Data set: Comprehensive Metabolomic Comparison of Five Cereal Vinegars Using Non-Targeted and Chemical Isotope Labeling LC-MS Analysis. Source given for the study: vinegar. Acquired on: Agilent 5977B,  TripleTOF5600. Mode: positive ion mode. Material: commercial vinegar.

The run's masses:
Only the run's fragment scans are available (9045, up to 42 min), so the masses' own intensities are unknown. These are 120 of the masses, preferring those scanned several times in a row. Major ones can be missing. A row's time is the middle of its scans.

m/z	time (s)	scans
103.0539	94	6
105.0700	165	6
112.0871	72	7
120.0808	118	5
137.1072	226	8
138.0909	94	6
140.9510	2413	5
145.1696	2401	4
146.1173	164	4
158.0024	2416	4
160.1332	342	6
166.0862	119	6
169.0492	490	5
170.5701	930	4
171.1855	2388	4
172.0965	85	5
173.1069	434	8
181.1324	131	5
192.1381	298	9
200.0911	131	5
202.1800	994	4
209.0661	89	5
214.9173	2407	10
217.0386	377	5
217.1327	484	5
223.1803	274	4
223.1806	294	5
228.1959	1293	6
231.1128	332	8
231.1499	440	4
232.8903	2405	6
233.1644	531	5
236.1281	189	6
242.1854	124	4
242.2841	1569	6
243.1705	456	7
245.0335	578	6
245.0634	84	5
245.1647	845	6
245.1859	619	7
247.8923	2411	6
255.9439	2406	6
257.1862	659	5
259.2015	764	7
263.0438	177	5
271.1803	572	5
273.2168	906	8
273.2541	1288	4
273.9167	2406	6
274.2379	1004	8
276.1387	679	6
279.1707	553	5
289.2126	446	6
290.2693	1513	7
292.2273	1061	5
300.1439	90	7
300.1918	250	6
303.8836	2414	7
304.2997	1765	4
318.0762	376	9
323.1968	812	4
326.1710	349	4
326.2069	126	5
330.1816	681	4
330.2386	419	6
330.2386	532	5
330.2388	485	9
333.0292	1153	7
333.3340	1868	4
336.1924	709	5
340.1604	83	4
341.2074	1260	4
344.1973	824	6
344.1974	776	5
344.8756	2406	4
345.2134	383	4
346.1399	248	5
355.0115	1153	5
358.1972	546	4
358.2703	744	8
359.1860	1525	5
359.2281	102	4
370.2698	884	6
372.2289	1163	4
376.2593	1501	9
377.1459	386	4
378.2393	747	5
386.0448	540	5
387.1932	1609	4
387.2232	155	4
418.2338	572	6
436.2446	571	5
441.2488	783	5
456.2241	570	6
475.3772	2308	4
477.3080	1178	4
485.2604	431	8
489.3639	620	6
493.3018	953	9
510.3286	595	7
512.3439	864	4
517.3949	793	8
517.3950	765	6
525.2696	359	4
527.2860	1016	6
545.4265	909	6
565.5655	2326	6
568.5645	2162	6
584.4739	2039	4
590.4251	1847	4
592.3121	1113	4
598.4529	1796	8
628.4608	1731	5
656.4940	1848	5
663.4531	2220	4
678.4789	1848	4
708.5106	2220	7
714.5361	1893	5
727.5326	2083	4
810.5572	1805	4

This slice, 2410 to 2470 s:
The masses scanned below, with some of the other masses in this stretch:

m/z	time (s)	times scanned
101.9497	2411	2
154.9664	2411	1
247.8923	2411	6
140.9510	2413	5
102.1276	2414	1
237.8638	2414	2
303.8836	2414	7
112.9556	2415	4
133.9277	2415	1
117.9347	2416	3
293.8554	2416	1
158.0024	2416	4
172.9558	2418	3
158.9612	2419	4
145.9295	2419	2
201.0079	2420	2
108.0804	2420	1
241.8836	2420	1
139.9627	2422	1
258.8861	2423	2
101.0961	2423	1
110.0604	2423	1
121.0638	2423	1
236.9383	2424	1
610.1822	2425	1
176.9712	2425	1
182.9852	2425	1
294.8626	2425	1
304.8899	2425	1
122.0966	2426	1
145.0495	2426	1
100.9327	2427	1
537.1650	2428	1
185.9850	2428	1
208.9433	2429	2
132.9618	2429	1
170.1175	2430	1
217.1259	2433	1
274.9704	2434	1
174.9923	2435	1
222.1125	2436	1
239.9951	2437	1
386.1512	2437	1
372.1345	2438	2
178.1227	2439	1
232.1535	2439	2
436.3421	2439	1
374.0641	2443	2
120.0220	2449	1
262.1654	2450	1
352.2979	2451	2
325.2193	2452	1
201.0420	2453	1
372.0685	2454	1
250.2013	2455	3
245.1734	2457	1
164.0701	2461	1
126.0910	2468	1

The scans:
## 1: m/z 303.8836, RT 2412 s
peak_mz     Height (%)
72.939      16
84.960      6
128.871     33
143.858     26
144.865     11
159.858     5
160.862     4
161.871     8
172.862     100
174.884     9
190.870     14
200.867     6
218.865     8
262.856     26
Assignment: Likely inorganic or metal-containing ion. Confidence 0.80.

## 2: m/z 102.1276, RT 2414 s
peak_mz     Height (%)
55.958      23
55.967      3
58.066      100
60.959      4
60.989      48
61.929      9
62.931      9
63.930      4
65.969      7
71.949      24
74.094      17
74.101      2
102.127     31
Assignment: Likely formula C6H15N ([M+H]+, ion C6H16N+).

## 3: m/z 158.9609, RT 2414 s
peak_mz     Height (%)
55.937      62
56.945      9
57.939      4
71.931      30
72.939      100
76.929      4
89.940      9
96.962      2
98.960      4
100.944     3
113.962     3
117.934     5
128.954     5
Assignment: Likely inorganic or metal-containing ion. Confidence 0.80.

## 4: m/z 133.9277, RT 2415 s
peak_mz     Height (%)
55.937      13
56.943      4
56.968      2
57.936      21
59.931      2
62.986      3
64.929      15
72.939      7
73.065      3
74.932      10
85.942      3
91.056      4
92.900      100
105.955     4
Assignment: Likely inorganic or metal-containing ion. Confidence 0.80.

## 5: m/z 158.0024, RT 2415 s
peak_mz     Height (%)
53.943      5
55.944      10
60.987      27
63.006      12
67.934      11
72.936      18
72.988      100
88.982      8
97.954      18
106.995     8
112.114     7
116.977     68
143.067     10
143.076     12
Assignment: Likely inorganic or metal-containing ion. Confidence 0.80.

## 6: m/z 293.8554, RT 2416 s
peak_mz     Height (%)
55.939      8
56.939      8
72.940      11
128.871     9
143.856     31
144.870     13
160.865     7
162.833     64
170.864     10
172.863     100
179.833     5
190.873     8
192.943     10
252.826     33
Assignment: Likely inorganic or metal-containing ion. Confidence 0.80.

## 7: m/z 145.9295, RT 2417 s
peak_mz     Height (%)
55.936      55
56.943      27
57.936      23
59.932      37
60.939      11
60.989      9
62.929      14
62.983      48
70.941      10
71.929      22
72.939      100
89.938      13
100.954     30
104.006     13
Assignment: Likely inorganic or metal-containing ion. Confidence 0.80.

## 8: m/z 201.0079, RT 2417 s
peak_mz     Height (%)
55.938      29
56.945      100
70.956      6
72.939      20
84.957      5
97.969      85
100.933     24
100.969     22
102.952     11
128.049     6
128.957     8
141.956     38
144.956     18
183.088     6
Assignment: Likely inorganic or metal-containing ion. Confidence 0.80.

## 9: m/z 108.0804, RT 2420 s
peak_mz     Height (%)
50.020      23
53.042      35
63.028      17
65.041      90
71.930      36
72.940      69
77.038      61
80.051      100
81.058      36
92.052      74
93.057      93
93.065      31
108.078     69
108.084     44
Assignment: Tentative composition C7H10N+. The call may need more than this one scan.

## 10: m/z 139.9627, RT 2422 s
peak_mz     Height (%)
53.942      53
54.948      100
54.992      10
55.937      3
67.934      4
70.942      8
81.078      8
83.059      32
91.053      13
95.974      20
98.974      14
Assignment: Likely inorganic or metal-containing ion. Confidence 0.80.

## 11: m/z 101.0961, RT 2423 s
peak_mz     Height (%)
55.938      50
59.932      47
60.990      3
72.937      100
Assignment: Likely formula C6H12O ([M+H]+, ion C6H13O+). Much of the strong signal is not assigned to this ion.

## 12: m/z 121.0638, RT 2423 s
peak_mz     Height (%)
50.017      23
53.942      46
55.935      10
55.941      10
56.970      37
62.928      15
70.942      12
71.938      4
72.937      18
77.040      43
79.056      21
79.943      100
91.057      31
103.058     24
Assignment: Tentative composition C8H9O+. The call may need more than this one scan. Much of the strong signal is not assigned to this ion.

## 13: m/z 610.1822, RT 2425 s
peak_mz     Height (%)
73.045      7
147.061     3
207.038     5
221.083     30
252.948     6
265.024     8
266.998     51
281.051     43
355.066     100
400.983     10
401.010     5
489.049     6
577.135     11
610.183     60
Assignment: Likely siloxane background ion. Confidence 0.95.

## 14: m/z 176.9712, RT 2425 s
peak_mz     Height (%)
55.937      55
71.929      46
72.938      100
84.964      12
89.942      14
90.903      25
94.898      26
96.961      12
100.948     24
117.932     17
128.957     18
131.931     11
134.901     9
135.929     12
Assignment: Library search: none. No confident formula.

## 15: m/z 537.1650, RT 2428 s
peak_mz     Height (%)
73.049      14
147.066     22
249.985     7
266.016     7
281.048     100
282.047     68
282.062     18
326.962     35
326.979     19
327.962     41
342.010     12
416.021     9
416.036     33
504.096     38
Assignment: Likely siloxane background ion. Confidence 0.95.

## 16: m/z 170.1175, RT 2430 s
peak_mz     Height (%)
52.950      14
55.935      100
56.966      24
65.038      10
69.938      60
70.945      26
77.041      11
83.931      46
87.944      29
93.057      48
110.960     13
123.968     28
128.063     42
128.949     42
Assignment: Tentative composition C9H16NO2+. Much of the strong signal is not assigned to this ion.

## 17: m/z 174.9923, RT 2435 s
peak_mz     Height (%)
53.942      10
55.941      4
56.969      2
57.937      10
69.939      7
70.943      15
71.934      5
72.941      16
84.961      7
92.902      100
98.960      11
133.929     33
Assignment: Likely inorganic or metal-containing ion. Confidence 0.80.

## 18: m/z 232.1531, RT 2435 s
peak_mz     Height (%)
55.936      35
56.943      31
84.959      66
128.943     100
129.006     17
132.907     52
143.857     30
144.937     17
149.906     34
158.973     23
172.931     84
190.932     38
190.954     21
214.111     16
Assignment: Tentative composition C11H22NO4+. This scan alone may not settle the call. Much of the strong signal is not assigned to this ion.

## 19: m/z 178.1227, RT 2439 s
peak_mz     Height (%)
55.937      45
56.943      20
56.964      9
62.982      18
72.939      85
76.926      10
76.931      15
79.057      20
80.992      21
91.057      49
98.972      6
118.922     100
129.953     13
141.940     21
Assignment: Tentative composition C11H16NO+. Much of the strong signal is not assigned to this ion.

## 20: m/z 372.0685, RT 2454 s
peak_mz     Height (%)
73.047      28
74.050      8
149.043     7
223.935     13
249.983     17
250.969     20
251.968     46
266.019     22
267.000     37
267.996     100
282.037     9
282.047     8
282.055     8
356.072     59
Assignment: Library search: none. Tentative formulas, best first: C14H18N3O5S2+ 0.11.

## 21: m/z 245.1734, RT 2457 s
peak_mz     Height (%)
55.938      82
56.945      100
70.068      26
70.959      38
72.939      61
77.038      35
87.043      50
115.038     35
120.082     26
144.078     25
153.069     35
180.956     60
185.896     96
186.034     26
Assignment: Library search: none. No confident formula. Low-mass fragments fit 120.082 C8H10N+. Possible markers: 120.082 (phenylalanine immonium).

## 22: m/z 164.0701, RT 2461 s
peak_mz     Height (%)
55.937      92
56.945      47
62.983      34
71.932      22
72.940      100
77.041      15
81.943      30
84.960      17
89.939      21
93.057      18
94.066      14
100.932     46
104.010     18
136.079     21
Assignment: Likely formula C9H9NO2 ([M+H]+, ion C9H10NO2+). Much of the strong signal is not assigned to this ion.

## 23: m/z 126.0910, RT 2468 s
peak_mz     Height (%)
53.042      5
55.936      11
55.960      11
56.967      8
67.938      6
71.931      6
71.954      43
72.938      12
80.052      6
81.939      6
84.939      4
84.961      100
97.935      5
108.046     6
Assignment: Tentative composition C7H12NO+. The call may need more than this one scan. Much of the strong signal is not assigned to this ion.

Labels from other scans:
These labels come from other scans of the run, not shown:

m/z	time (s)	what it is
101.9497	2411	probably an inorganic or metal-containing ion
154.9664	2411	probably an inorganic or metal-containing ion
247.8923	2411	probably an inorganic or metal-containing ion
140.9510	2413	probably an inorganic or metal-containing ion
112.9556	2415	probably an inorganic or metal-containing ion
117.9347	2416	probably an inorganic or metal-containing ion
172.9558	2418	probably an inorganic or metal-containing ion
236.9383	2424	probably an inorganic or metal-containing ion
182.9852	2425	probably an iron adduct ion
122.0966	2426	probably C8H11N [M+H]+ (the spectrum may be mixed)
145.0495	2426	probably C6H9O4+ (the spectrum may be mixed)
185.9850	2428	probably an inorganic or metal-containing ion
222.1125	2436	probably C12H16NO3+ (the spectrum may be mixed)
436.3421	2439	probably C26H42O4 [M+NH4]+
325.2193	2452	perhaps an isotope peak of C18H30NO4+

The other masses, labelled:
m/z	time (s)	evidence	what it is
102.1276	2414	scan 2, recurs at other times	probably C6H15N [M+H]+ (perhaps background, or a peak's tail)
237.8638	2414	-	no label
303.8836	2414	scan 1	probably an inorganic or metal-containing ion
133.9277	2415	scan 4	probably an inorganic or metal-containing ion
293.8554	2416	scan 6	probably an inorganic or metal-containing ion
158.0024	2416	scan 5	probably an inorganic or metal-containing ion
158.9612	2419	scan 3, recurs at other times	probably an inorganic or metal-containing ion (perhaps background, or a peak's tail)
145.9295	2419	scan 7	probably an inorganic or metal-containing ion
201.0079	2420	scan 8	probably an inorganic or metal-containing ion
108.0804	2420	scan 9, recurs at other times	tentatively C7H10N+ (perhaps background, or a peak's tail)
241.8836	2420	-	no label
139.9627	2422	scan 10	probably an inorganic or metal-containing ion
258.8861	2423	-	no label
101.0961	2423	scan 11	probably C6H12O [M+H]+ (the spectrum may be mixed)
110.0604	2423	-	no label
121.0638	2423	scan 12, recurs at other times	tentatively C8H9O+ (the spectrum may be mixed) (perhaps background, or a peak's tail)
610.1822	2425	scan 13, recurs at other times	probably a siloxane background ion (perhaps background, or a peak's tail)
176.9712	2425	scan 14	no label
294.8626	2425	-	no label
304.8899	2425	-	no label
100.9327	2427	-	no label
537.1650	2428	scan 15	probably a siloxane background ion
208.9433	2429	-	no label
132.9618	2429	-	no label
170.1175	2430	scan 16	tentatively C9H16NO2+ (the spectrum may be mixed)
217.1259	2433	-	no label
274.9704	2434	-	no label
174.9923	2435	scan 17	probably an inorganic or metal-containing ion
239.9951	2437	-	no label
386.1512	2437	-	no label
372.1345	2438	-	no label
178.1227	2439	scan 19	tentatively C11H16NO+ (the spectrum may be mixed)
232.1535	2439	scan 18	tentatively C11H22NO4+ (the spectrum may be mixed)
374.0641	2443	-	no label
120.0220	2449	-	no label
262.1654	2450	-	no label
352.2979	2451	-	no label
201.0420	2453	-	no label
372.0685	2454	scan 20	no label
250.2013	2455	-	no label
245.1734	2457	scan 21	no label
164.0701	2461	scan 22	probably C9H9NO2 [M+H]+ (the spectrum may be mixed)
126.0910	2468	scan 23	tentatively C7H12NO+ (the spectrum may be mixed)